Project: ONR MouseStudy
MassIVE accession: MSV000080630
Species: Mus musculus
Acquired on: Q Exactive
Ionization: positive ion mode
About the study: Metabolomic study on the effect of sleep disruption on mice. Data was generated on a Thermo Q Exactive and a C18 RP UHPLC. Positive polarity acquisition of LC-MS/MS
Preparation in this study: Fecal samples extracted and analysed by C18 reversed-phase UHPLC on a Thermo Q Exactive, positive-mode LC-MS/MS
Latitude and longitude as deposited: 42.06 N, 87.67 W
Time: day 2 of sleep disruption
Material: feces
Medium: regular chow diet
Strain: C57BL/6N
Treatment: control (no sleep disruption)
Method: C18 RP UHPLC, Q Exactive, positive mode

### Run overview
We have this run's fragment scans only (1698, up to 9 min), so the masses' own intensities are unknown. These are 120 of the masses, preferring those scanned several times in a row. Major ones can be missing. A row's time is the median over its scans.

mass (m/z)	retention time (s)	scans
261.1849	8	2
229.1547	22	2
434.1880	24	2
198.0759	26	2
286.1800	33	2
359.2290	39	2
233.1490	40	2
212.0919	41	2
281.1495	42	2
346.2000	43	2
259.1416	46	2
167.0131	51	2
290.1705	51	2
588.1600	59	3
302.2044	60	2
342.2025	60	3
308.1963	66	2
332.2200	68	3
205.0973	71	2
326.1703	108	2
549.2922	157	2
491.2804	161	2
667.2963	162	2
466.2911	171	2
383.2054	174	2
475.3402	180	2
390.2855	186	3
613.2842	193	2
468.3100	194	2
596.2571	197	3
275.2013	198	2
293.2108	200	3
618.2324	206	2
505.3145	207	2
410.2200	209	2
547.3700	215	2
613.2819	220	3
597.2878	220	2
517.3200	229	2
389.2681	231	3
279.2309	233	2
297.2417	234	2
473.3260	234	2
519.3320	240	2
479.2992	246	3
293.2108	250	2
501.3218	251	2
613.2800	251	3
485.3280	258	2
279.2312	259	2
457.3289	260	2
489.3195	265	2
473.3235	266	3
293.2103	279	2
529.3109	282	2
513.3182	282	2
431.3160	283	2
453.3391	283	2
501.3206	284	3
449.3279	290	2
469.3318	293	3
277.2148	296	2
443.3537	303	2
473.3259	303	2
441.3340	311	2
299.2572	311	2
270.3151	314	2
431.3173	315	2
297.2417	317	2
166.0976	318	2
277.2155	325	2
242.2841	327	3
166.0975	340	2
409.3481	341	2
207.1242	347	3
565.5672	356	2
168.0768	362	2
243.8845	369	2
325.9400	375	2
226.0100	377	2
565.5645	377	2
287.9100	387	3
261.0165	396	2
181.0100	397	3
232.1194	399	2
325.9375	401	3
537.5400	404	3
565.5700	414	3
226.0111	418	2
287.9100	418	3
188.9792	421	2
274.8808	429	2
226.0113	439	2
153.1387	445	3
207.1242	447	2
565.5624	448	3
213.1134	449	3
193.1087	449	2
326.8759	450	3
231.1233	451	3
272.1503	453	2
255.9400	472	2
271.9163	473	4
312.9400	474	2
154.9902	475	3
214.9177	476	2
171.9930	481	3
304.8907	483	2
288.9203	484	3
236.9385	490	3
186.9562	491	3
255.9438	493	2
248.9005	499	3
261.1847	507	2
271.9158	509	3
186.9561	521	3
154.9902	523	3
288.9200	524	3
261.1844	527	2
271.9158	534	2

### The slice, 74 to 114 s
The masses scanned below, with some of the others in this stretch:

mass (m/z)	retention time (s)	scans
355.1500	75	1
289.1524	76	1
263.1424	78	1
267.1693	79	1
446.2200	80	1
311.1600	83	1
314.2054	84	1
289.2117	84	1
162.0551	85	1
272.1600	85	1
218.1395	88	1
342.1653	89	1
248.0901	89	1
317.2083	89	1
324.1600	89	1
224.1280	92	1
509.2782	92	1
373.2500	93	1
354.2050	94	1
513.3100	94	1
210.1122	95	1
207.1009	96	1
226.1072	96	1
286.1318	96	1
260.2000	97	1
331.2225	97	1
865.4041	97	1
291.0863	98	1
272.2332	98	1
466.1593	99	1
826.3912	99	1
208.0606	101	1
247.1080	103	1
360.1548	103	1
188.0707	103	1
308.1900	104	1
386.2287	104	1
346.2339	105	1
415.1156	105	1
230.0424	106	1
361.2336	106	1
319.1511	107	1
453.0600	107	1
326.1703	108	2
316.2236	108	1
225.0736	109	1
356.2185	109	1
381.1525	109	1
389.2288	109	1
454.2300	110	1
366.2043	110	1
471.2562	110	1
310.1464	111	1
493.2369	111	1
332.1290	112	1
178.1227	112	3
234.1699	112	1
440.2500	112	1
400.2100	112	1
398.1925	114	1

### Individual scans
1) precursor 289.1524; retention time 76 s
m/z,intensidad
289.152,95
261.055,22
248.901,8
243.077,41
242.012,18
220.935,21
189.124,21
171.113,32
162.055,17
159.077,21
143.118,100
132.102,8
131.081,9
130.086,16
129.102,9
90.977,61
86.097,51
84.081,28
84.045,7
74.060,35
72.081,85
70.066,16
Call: Likely formula C14H22N2O3 ([M+Na]+, ion C14H22N2NaO3+). Another ion of the same compound would help confirm this.
Peak formulas, by exact mass:
- 70.066 = C4H8N+
- 72.081 = C4H10N+
- 74.060 = C3H8NO+
- 84.045 = C4H6NO+
- 84.081 = C5H10N+
- 86.097 = C5H12N+
- 129.102 = C6H13N2O+ (loss of C8H9NaO2)
- 130.086 = C6H12NO2+ (loss of C8H10NNaO)
- 131.081 = C5H11N2O2+ (loss of C9H11NaO)
- 132.102 = C6H14NO2+ (loss of C8H8NNaO)
- 143.118 = C7H15N2O+ (loss of C7H7NaO2)
- 159.077 = C6H11N2O3+ (loss of C8H11Na)
- 162.055 = C9H8NO2+
- 171.113 = C8H15N2O2+ (loss of C6H7NaO)
- 289.152 = C14H22N2NaO3+ precursor

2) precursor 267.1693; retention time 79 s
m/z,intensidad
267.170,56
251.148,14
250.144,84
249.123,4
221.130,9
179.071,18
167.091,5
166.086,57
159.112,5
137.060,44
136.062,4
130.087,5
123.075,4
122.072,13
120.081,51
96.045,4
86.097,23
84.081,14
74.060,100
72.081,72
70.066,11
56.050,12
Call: Elutes with scan 1, and the two masses fit one molecule, C14H22N2O3, as [M+Na]+ there and [M+H]+ here. [M+H]+ of C14H22N2O3; best candidate, uncertain: COc1cc(CCC(=O)NCCCCN)ccc1O.
Chance of each structure for C14H22N2O3 [M+H]+:
- COc1cc(CCC(=O)NCCCCN)ccc1O, p=0.51
- COc1ccc(CCC(=O)NCCCCN)cc1O (in silico), p=0.04
- other, p=0.45
Peak formulas, by exact mass:
- 56.050 = C3H6N+
- 70.066 = C4H8N+ (loss of C10H15NO3)
- 72.081 = C4H10N+ (loss of C10H13NO3)
- 74.060 = C3H8NO+ (loss of C11H15NO2)
- 84.081 = C5H10N+ (loss of C9H13NO3)
- 86.097 = C5H12N+ (loss of C9H11NO3)
- 96.045 = C5H6NO+ (loss of C9H17NO2)
- 120.081 = C8H10N+ (loss of C6H13NO3)
- 130.087 = C6H12NO2+ (loss of C8H11NO)
- 137.060 = C8H9O2+ (loss of C6H14N2O)
- 159.112 = C7H15N2O2+ (loss of C7H8O)
- 166.086 = C9H12NO2+ (loss of C5H11NO)
- 179.071 = C10H11O3+ (loss of C4H12N2)
- 221.130 = C12H17N2O2+ (loss of C2H6O)
- 250.144 = C14H20NO3+ (loss of NH3)
- 267.170 = C14H23N2O3+ precursor

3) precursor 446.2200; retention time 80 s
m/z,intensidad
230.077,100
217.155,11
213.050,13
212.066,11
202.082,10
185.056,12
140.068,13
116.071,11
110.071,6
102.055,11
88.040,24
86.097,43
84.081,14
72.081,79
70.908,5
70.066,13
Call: Likely formula C18H31N5O8 ([M+H]+, ion C18H32N5O8+).
Chance of each structure for C18H31N5O8 [M+H]+:
- CC(C)C(NC(=O)C(NC(=O)C(CC(N)=O)NC(=O)C(N)CC(=O)O)C(C)C)C(=O)O (in silico), p=0.18
- other, p=0.82
Peak formulas, by exact mass:
- 70.066 = C4H8N+
- 72.081 = C4H10N+
- 84.081 = C5H10N+
- 86.097 = C5H12N+
- 88.040 = C3H6NO2+
- 102.055 = C4H8NO2+
- 110.071 = C5H8N3+
- 116.071 = C5H10NO2+
- 185.056 = C7H9N2O4+
- 202.082 = C7H12N3O4+
- 212.066 = C8H10N3O4+
- 213.050 = C8H9N2O5+
- 217.155 = C10H21N2O3+
- 230.077 = C8H12N3O5+

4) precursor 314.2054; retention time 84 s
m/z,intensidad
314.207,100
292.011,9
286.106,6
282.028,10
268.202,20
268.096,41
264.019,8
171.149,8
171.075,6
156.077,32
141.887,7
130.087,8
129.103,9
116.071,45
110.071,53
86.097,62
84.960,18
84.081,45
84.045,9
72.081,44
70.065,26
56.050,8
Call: The ion is C15H28N3O4+.
Peak formulas, by exact mass:
- 56.050 = C3H6N+
- 70.065 = C4H8N+
- 72.081 = C4H10N+
- 84.045 = C4H6NO+
- 84.081 = C5H10N+
- 86.097 = C5H12N+
- 110.071 = C5H8N3+
- 116.071 = C5H10NO2+ (loss of C10H18N2O2)
- 129.103 = C6H13N2O+ (loss of C9H15NO3)
- 130.087 = C6H12NO2+ (loss of C9H16N2O2)
- 156.077 = C6H10N3O2+ (loss of C9H18O2)
- 171.075 = C7H11N2O3+ (loss of C8H17NO)
- 171.149 = C9H19N2O+ (loss of C6H9NO3)
- 268.202 = C14H26N3O2+ (loss of CH2O2)
- 314.207 = C15H28N3O4+ precursor

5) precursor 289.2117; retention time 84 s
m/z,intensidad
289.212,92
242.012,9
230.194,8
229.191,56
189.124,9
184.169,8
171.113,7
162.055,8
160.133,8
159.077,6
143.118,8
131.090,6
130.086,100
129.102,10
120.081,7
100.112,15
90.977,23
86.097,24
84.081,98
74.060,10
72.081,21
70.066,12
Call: Likely formula C14H28N2O4 ([M+H]+, ion C14H29N2O4+).
Peak formulas, by exact mass:
- 70.066 = C4H8N+
- 72.081 = C4H10N+
- 74.060 = C3H8NO+
- 84.081 = C5H10N+
- 86.097 = C5H12N+
- 100.112 = C6H14N+ (loss of C8H15NO4)
- 120.081 = C8H10N+
- 129.102 = C6H13N2O+ (loss of C8H16O3)
- 130.086 = C6H12NO2+ (loss of C8H17NO2)
- 143.118 = C7H15N2O+ (loss of C7H14O3)
- 159.077 = C6H11N2O3+ (loss of C8H18O)
- 160.133 = C8H18NO2+ (loss of C6H11NO2)
- 171.113 = C8H15N2O2+ (loss of C6H14O2)
- 184.169 = C11H22NO+ (loss of C3H7NO3)
- 189.124 = C8H17N2O3+ (loss of C6H12O)
- 229.191 = C12H25N2O2+ (loss of C2H4O2)
- 289.212 = C14H29N2O4+ precursor

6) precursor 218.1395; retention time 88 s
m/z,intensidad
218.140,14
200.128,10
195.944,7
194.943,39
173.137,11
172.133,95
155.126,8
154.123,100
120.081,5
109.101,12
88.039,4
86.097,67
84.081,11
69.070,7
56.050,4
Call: The ion is C10H20NO4+.
Peak formulas, by exact mass:
- 56.050 = C3H6N+ (loss of C7H14O4)
- 69.070 = C5H9+ (loss of C5H11NO4)
- 84.081 = C5H10N+ (loss of C5H10O4)
- 86.097 = C5H12N+ (loss of C5H8O4)
- 88.039 = C3H6NO2+ (loss of C7H14O2)
- 109.101 = C8H13+ (loss of C2H7NO4)
- 120.081 = C8H10N+
- 154.123 = C9H16NO+ (loss of CH2O2 + H2O)
- 172.133 = C9H18NO2+ (loss of CH2O2)
- 200.128 = C10H18NO3+ (loss of H2O)
- 218.140 = C10H20NO4+ precursor

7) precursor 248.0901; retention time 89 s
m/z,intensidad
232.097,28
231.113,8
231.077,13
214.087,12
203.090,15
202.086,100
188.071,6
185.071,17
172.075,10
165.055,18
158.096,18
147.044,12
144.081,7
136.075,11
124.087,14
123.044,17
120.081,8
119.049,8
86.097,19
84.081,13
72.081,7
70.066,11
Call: Likely formula C13H13NO4 ([M+H]+, ion C13H14NO4+).
Chance of each structure for C13H13NO4 [M+H]+:
- 2-(but-2-ynoylamino)-3-(4-hydroxyphenyl)propanoic acid, CC#CC(=O)NC(Cc1ccc(O)cc1)C(=O)O, p=0.38
- other, p=0.62
Peak formulas, by exact mass:
- 70.066 = C4H8N+ (loss of C9H6O4)
- 84.081 = C5H10N+ (loss of C8H4O4)
- 119.049 = C8H7O+ (loss of C5H7NO3)
- 120.081 = C8H10N+ (loss of C5H4O4)
- 123.044 = C7H7O2+ (loss of C6H7NO2)
- 136.075 = C8H10NO+ (loss of C5H4O3)
- 144.081 = C10H10N+ (loss of C3H4O4)
- 147.044 = C9H7O2+ (loss of C4H7NO2)
- 158.096 = C11H12N+ (loss of C2H2O4)
- 165.055 = C9H9O3+ (loss of C4H5NO)
- 172.075 = C11H10NO+ (loss of C2H4O3)
- 188.071 = C11H10NO2+ (loss of C2H4O2)
- 202.086 = C12H12NO2+ (loss of CH2O2)

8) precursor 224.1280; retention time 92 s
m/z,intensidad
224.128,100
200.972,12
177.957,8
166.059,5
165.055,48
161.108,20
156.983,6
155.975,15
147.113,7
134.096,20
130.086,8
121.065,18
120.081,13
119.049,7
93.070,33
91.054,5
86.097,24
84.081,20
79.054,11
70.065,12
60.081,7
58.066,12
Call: The ion is C12H18NO3+.
Peak formulas, by exact mass:
- 58.066 = C3H8N+ (loss of C9H10O3)
- 60.081 = C3H10N+ (loss of C9H8O3)
- 70.065 = C4H8N+ (loss of C8H10O3)
- 79.054 = C6H7+ (loss of C6H11NO3)
- 84.081 = C5H10N+ (loss of C7H8O3)
- 86.097 = C5H12N+ (loss of C7H6O3)
- 91.054 = C7H7+ (loss of C5H11NO3)
- 93.070 = C7H9+ (loss of C5H9NO3)
- 119.049 = C8H7O+ (loss of C4H11NO2)
- 120.081 = C8H10N+ (loss of C4H8O3)
- 121.065 = C8H9O+ (loss of C4H9NO2)
- 130.086 = C6H12NO2+ (loss of C6H6O)
- 134.096 = C9H12N+ (loss of C3H6O3)
- 165.055 = C9H9O3+ (loss of C3H9N)
- 224.128 = C12H18NO3+ precursor

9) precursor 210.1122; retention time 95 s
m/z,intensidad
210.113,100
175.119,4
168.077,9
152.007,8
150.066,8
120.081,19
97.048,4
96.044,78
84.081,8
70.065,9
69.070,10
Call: The ion is C11H16NO3+.
Peak formulas, by exact mass:
- 69.070 = C5H9+ (loss of C6H7NO3)
- 70.065 = C4H8N+ (loss of C7H8O3)
- 84.081 = C5H10N+ (loss of C6H6O3)
- 96.044 = C5H6NO+ (loss of C6H10O2)
- 120.081 = C8H10N+ (loss of C3H6O3)
- 210.113 = C11H16NO3+ precursor

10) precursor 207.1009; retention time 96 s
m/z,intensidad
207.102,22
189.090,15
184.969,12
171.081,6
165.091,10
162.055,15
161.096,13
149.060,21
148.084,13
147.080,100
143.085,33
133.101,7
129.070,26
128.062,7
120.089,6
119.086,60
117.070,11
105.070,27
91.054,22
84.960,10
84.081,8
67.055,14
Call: The ion is C12H15O3+.
Peak formulas, by exact mass:
- 67.055 = C5H7+ (loss of C7H8O3)
- 91.054 = C7H7+ (loss of C5H8O3)
- 105.070 = C8H9+ (loss of C4H6O3)
- 117.070 = C9H9+ (loss of C3H6O3)
- 119.086 = C9H11+ (loss of C3H4O3)
- 129.070 = C10H9+ (loss of C2H6O3)
- 133.101 = C10H13+ (loss of C2H2O3)
- 143.085 = C11H11+ (loss of CH2O2 + H2O)
- 147.080 = C10H11O+ (loss of C2H4O2)
- 149.060 = C9H9O2+ (loss of C3H6O)
- 161.096 = C11H13O+ (loss of CH2O2)
- 165.091 = C10H13O2+ (loss of C2H2O)
- 171.081 = C12H11O+ (loss of 2 H2O)
- 189.090 = C12H13O2+ (loss of H2O)
- 207.102 = C12H15O3+ precursor

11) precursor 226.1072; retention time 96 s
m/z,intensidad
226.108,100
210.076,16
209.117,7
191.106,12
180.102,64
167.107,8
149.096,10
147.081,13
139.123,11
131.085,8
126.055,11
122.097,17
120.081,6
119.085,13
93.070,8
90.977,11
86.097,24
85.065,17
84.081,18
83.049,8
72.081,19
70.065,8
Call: Likely formula C11H15NO4 ([M+H]+, ion C11H16NO4+).
Peak formulas, by exact mass:
- 70.065 = C4H8N+ (loss of C7H8O4)
- 72.081 = C4H10N+ (loss of C7H6O4)
- 83.049 = C5H7O+ (loss of C6H9NO3)
- 84.081 = C5H10N+ (loss of C6H6O4)
- 85.065 = C5H9O+ (loss of C6H7NO3)
- 86.097 = C5H12N+ (loss of C6H4O4)
- 93.070 = C7H9+ (loss of C4H7NO4)
- 119.085 = C9H11+ (loss of C2H5NO4)
- 120.081 = C8H10N+ (loss of C3H6O4)
- 122.097 = C8H12N+ (loss of C3H4O4)
- 126.055 = C6H8NO2+ (loss of C5H8O2)
- 131.085 = C10H11+ (loss of CH5NO4)
- 147.081 = C10H11O+ (loss of CH5NO3)
- 149.096 = C10H13O+ (loss of CH3NO3)
- 167.107 = C10H15O2+ (loss of CHNO2)
- 180.102 = C10H14NO2+ (loss of CH2O2)
- 210.076 = C10H12NO4+ (loss of CH4)
- 226.108 = C11H16NO4+ precursor

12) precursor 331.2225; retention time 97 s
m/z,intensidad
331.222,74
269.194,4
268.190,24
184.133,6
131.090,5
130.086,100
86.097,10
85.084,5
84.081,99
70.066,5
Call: Likely formula C16H30N2O5 ([M+H]+, ion C16H31N2O5+).
Chance of each structure for C16H30N2O5 [M+H]+:
- NC(CCCCNC(=O)CCCCCCCCC(=O)O)C(=O)O (in silico), p=0.12
- NCCCCC(NC(=O)CCCCCCCCC(=O)O)C(=O)O (in silico), p=0.07
- other, p=0.81
Peak formulas, by exact mass:
- 70.066 = C4H8N+
- 84.081 = C5H10N+
- 86.097 = C5H12N+
- 130.086 = C6H12NO2+
- 184.133 = C10H18NO2+ (loss of C6H13NO3)
- 268.190 = C15H26NO3+ (loss of CH5NO2)
- 331.222 = C16H31N2O5+ precursor

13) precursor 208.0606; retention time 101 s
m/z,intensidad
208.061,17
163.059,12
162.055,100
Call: Likely formula C10H9NO4 ([M+H]+, ion C10H10NO4+).
Peak formulas, by exact mass:
- 162.055 = C9H8NO2+ (loss of CH2O2)
- 208.061 = C10H10NO4+ precursor

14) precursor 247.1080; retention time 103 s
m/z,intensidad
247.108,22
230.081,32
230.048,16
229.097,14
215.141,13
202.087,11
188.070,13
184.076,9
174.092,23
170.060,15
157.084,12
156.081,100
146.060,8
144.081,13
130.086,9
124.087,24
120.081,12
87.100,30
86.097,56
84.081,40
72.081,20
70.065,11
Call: Likely formula C13H14N2O3 ([M+H]+, ion C13H15N2O3+).
Chance of each structure for C13H14N2O3 [M+H]+:
- O=C(O)C1Cc2c([nH]c3ccccc23)C(CO)N1, p=0.20
- other, p=0.80
Peak formulas, by exact mass:
- 70.065 = C4H8N+ (loss of C9H7NO3)
- 72.081 = C4H10N+ (loss of C9H5NO3)
- 84.081 = C5H10N+ (loss of C8H5NO3)
- 120.081 = C8H10N+ (loss of C5H5NO3)
- 144.081 = C10H10N+ (loss of C3H5NO3)
- 146.060 = C9H8NO+ (loss of C4H7NO2)
- 156.081 = C11H10N+ (loss of C2H5NO3)
- 170.060 = C11H8NO+ (loss of C2H7NO2)
- 174.092 = C11H12NO+ (loss of C2H3NO2)
- 184.076 = C12H10NO+ (loss of CH5NO2)
- 188.070 = C11H10NO2+ (loss of C2H5NO)
- 202.087 = C12H12NO2+ (loss of CH3NO)
- 229.097 = C13H13N2O2+ (loss of H2O)
- 230.081 = C13H12NO3+ (loss of NH3)
- 247.108 = C13H15N2O3+ precursor

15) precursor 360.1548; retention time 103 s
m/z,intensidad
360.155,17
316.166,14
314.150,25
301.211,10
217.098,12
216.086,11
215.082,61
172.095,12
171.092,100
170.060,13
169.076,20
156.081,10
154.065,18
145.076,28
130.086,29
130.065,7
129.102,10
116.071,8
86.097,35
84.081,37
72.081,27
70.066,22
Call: Likely formula C18H21N3O5 ([M+H]+, ion C18H22N3O5+).
Chance of each structure for C18H21N3O5 [M+H]+:
- CC(C)C(NC(=O)C1Cc2c([nH]c3ccccc23)C(C(=O)O)N1)C(=O)O (in silico), p=0.10
- other, p=0.90
Peak formulas, by exact mass:
- 70.066 = C4H8N+
- 72.081 = C4H10N+
- 84.081 = C5H10N+
- 86.097 = C5H12N+
- 116.071 = C5H10NO2+
- 129.102 = C6H13N2O+
- 130.065 = C9H8N+
- 130.086 = C6H12NO2+
- 145.076 = C9H9N2+
- 154.065 = C11H8N+
- 156.081 = C11H10N+
- 169.076 = C11H9N2+ (loss of C7H13NO5)
- 170.060 = C11H8NO+ (loss of C7H14N2O4)
- 171.092 = C11H11N2+ (loss of C7H11NO5)
- 215.082 = C12H11N2O2+ (loss of C6H11NO3)
- 217.098 = C12H13N2O2+ (loss of C6H9NO3)
- 314.150 = C17H20N3O3+ (loss of CH2O2)
- 316.166 = C17H22N3O3+ (loss of CO2)
- 360.155 = C18H22N3O5+ precursor

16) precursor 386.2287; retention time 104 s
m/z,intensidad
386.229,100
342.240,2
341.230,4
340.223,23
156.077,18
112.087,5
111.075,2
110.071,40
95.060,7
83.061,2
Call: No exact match. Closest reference: a known compound, CCCCCC(C)NC(Cc1cnc[nH]1)C(=O)O ([M+H]+ 254.1863), shifted by +132.0423 (+C5H8O4). Likely C18H31N3O6, observed as [M+H]+. The link is tentative.
Peak formulas, by exact mass:
- 83.061 = C4H7N2+
- 95.060 = C5H7N2+
- 110.071 = C5H8N3+
- 112.087 = C5H10N3+
- 156.077 = C6H10N3O2+
- 340.223 = C17H30N3O4+ (loss of CH2O2)
- 342.240 = C17H32N3O4+ (loss of CO2)
- 386.229 = C18H32N3O6+ precursor

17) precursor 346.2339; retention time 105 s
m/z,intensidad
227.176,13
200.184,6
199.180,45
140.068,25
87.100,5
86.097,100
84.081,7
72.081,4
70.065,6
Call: Likely formula C16H31N3O5 ([M+H]+, ion C16H32N3O5+). Likely class: Polypeptides.
Peak formulas, by exact mass:
- 70.065 = C4H8N+
- 72.081 = C4H10N+
- 84.081 = C5H10N+
- 86.097 = C5H12N+
- 199.180 = C11H23N2O+ (loss of C5H9NO4)
- 227.176 = C12H23N2O2+ (loss of C4H9NO3)

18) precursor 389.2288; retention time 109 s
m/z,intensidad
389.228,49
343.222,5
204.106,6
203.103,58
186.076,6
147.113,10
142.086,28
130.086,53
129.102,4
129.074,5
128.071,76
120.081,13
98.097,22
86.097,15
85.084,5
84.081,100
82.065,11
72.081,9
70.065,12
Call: Likely formula C18H32N2O7 ([M+H]+, ion C18H33N2O7+).
Peak formulas, by exact mass:
- 70.065 = C4H8N+
- 72.081 = C4H10N+
- 82.065 = C5H8N+
- 84.081 = C5H10N+
- 86.097 = C5H12N+
- 98.097 = C6H12N+
- 120.081 = C8H10N+
- 128.071 = C6H10NO2+
- 129.102 = C6H13N2O+
- 130.086 = C6H12NO2+
- 142.086 = C7H12NO2+
- 147.113 = C6H15N2O2+
- 186.076 = C8H12NO4+
- 203.103 = C8H15N2O4+ (loss of C10H18O3)
- 343.222 = C17H31N2O5+ (loss of CH2O2)
- 389.228 = C18H33N2O7+ precursor

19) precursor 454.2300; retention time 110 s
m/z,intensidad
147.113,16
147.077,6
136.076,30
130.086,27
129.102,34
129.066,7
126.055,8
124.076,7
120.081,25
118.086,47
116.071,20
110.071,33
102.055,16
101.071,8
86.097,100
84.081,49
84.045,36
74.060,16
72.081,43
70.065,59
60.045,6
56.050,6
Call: The ion is C20H32N5O7+. Another ion of the same compound would help confirm this.
Peak formulas, by exact mass:
- 56.050 = C3H6N+
- 60.045 = C2H6NO+
- 70.065 = C4H8N+
- 72.081 = C4H10N+
- 74.060 = C3H8NO+
- 84.045 = C4H6NO+
- 84.081 = C5H10N+
- 86.097 = C5H12N+
- 101.071 = C4H9N2O+
- 102.055 = C4H8NO2+
- 110.071 = C5H8N3+
- 116.071 = C5H10NO2+
- 118.086 = C5H12NO2+
- 120.081 = C8H10N+
- 124.076 = C7H10NO+
- 126.055 = C6H8NO2+
- 129.066 = C5H9N2O2+
- 129.102 = C6H13N2O+
- 130.086 = C6H12NO2+
- 136.076 = C8H10NO+
- 147.077 = C5H11N2O3+
- 147.113 = C6H15N2O2+

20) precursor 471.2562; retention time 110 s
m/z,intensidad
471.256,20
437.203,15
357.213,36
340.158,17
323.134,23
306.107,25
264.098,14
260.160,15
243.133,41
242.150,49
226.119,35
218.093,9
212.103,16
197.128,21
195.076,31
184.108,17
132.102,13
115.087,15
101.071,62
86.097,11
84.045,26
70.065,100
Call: Likely formula C20H34N6O7 ([M+H]+, ion C20H35N6O7+).
Chance of each structure for C20H34N6O7 [M+H]+:
- CC(C)CC(NC(=O)C(CCC(N)=O)NC(=O)C1CCCN1C(=O)C(N)CC(N)=O)C(=O)O (in silico), p=0.09
- CCC(C)C(NC(=O)C(CCC(N)=O)NC(=O)C1CCCN1C(=O)C(N)CC(N)=O)C(=O)O (in silico), p=0.04
- other, p=0.87
Peak formulas, by exact mass:
- 70.065 = C4H8N+
- 84.045 = C4H6NO+
- 86.097 = C5H12N+
- 101.071 = C4H9N2O+
- 115.087 = C5H11N2O+
- 132.102 = C6H14NO2+
- 184.108 = C8H14N3O2+
- 195.076 = C9H11N2O3+
- 197.128 = C10H17N2O2+
- 212.103 = C9H14N3O3+
- 218.093 = C11H12N3O2+
- 226.119 = C10H16N3O3+
- 242.150 = C11H20N3O3+
- 260.160 = C11H22N3O4+
- 264.098 = C12H14N3O4+
- 306.107 = C9H16N5O7+ (loss of C11H19N)
- 323.134 = C14H19N4O5+ (loss of C6H16N2O2)
- 357.213 = C16H29N4O5+ (loss of C4H6N2O2)
- 471.256 = C20H35N6O7+ precursor

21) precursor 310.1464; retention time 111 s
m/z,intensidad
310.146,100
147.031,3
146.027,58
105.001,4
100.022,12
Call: Level 4: C16H23NO3S | [M+H]+.
Peak formulas, by exact mass:
- 100.022 = C4H6NS+
- 105.001 = C3H5O2S+
- 146.027 = C5H8NO2S+ (loss of C11H16O)
- 310.146 = C16H24NO3S+ precursor

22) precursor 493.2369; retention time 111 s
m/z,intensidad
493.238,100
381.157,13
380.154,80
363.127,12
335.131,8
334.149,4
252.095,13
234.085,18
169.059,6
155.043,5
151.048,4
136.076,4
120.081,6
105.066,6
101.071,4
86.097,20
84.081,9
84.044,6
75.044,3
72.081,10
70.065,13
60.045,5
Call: Comes out with scan 20, and the two masses fit one molecule, C20H34N6O7, as [M+H]+ there and [M+Na]+ here. That would make the ion C20H34N6NaO7+.
Chance of each structure for C20H34N6O7 [M+Na]+:
- CCC(C)C(NC(=O)C(CCC(N)=O)NC(=O)C1CCCN1C(=O)C(N)CC(N)=O)C(=O)O (in silico), p=0.10
- other, p=0.90
Peak formulas, by exact mass:
- 60.045 = C2H6NO+
- 70.065 = C4H8N+
- 72.081 = C4H10N+
- 75.044 = C3H7O2+
- 84.044 = C4H6NO+
- 84.081 = C5H10N+
- 86.097 = C5H12N+
- 101.071 = C4H9N2O+
- 105.066 = C3H9N2O2+
- 120.081 = C8H10N+
- 136.076 = C8H10NO+
- 151.048 = C5H8N2NaO2+
- 155.043 = C4H8N2NaO3+
- 169.059 = C5H10N2NaO3+
- 363.127 = C14H20N4NaO6+ (loss of C6H14N2O)
- 493.238 = C20H34N6NaO7+ precursor

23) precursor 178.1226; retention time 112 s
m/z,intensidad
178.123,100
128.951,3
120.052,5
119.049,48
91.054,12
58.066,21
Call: The ion is C11H16NO+.
Chance of each structure for C11H16NO [M]+:
- (3-formylphenyl)methyl-trimethylazanium, C[N+](C)(C)Cc1cccc(C=O)c1, p=0.34
- (2-formylphenyl)methyl-trimethylazanium, C[N+](C)(C)Cc1ccccc1C=O, p=0.27
- trimethyl(phenacyl)azanium, C[N+](C)(C)CC(=O)c1ccccc1, p=0.16
- (4-formylphenyl)methyl-trimethylazanium, C[N+](C)(C)Cc1ccc(C=O)cc1, p=0.04
- other, p=0.19
Peak formulas, by exact mass:
- 58.066 = C3H8N+ (loss of C8H8O)
- 91.054 = C7H7+ (loss of C4H9NO)
- 119.049 = C8H7O+ (loss of C3H9N)
- 178.123 = C11H16NO+ precursor

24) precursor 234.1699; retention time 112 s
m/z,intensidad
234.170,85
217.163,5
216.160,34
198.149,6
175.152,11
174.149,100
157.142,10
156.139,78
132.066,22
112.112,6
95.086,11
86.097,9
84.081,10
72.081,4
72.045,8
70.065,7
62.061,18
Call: Likely formula C11H23NO4 ([M+H]+, ion C11H24NO4+).
Chance of each structure for C11H23NO4 [M+H]+:
- CCCCCC(O)C(CC(=O)O)NCCO (in silico), p=0.11
- other, p=0.89
Peak formulas, by exact mass:
- 62.061 = C2H8NO+ (loss of C9H16O3)
- 70.065 = C4H8N+ (loss of C7H16O4)
- 72.045 = C3H6NO+ (loss of C8H18O3)
- 72.081 = C4H10N+ (loss of C7H14O4)
- 84.081 = C5H10N+ (loss of C6H14O4)
- 86.097 = C5H12N+ (loss of C6H12O4)
- 95.086 = C7H11+
- 112.112 = C7H14N+ (loss of C4H10O4)
- 132.066 = C5H10NO3+ (loss of C6H14O)
- 156.139 = C9H18NO+ (loss of C2H6O3)
- 174.149 = C9H20NO2+ (loss of C2H4O2)
- 198.149 = C11H20NO2+ (loss of 2 H2O)
- 216.160 = C11H22NO3+ (loss of H2O)
- 234.170 = C11H24NO4+ precursor

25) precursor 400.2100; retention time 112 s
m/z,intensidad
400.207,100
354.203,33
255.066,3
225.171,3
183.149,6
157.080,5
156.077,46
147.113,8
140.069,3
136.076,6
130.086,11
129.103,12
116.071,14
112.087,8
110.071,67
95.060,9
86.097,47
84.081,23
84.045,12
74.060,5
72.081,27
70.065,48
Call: Ion formula probably C18H30N3O7+. Another ion of the same compound would help confirm this.
Peak formulas, by exact mass:
- 70.065 = C4H8N+
- 72.081 = C4H10N+
- 74.060 = C3H8NO+
- 84.045 = C4H6NO+
- 84.081 = C5H10N+
- 86.097 = C5H12N+
- 95.060 = C5H7N2+
- 110.071 = C5H8N3+
- 112.087 = C5H10N3+
- 116.071 = C5H10NO2+
- 129.103 = C6H13N2O+
- 130.086 = C6H12NO2+
- 136.076 = C8H10NO+
- 147.113 = C6H15N2O2+
- 156.077 = C6H10N3O2+
- 183.149 = C10H19N2O+
- 354.203 = C17H28N3O5+ (loss of CH2O2)
- 400.207 = C18H30N3O7+ precursor

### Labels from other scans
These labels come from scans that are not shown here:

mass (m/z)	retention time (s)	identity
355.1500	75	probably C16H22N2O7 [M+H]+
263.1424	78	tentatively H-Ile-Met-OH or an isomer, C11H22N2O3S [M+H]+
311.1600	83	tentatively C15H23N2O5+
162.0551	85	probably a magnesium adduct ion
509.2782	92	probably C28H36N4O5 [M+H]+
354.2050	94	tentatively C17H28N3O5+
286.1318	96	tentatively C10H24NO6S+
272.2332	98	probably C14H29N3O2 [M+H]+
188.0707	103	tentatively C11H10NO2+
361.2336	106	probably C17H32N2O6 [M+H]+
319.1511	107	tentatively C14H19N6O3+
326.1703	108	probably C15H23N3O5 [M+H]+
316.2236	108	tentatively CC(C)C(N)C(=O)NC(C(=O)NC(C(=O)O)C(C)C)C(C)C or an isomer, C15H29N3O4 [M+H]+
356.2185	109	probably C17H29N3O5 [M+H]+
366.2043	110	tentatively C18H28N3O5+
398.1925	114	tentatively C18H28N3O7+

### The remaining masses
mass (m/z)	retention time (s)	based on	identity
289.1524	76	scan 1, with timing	probably [M+Na]+ of the molecule that gives 267.1693 (tentatively COc1cc(CCC(=O)NCCCCN)ccc1O)
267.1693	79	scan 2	tentatively COc1cc(CCC(=O)NCCCCN)ccc1O, C14H22N2O3 [M+H]+
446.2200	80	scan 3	probably C18H31N5O8 [M+H]+
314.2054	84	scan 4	C15H28N3O4+
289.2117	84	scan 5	probably C14H28N2O4 [M+H]+
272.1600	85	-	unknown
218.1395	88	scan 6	C10H20NO4+
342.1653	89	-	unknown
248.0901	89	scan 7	probably C13H13NO4 [M+H]+
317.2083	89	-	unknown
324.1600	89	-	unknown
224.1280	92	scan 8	C12H18NO3+
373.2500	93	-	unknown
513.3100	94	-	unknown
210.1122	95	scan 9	C11H16NO3+
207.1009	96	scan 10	C12H15O3+
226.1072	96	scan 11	probably C11H15NO4 [M+H]+
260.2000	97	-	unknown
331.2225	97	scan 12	probably C16H30N2O5 [M+H]+
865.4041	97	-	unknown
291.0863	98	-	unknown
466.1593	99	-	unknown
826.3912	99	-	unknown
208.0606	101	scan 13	probably C10H9NO4 [M+H]+
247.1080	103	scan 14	probably C13H14N2O3 [M+H]+
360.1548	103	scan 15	probably C18H21N3O5 [M+H]+
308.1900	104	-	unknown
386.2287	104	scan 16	probably C18H31N3O6 [M+H]+
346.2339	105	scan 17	probably C16H31N3O5 [M+H]+
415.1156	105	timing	probably [2M+H]+ of the molecule that gives 208.0606 (C10H9NO4)
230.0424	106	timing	probably [M+Na]+ of the molecule that gives 208.0606 (C10H9NO4)
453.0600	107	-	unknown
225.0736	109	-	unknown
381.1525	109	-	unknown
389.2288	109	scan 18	probably C18H32N2O7 [M+H]+
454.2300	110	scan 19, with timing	probably [M+H-NH3]+ of the molecule that gives 471.2562 (C20H34N6O7)
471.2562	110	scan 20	probably C20H34N6O7 [M+H]+
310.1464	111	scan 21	probably C16H23NO3S [M+H]+
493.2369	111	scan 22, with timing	probably [M+Na]+ of the molecule that gives 471.2562 (C20H34N6O7)
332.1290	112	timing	probably [M+Na]+ of the molecule that gives 310.1464 (C16H23NO3S)
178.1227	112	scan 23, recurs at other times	C11H16NO+ (perhaps background, or a peak's tail)
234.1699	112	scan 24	probably C11H23NO4 [M+H]+
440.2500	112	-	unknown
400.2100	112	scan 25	tentatively C18H30N3O7+

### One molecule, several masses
- At 79 s, 2 masses probably come from one molecule, tentatively COc1cc(CCC(=O)NCCCCN)ccc1O (C14H22N2O3): 267.1693 [M+H]+ and 289.1524 [M+Na]+.
- At 101 s, 3 masses probably come from one molecule, C10H9NO4: 208.0606 [M+H]+, 230.0424 [M+Na]+ and 415.1156 [2M+H]+.
- At 110 s, 3 masses probably come from one molecule, C20H34N6O7: 471.2562 [M+H]+, 493.2369 [M+Na]+ and 454.2300 [M+H-NH3]+.
- At 111 s, 2 masses probably come from one molecule, C16H23NO3S: 310.1464 [M+H]+ and 332.1290 [M+Na]+.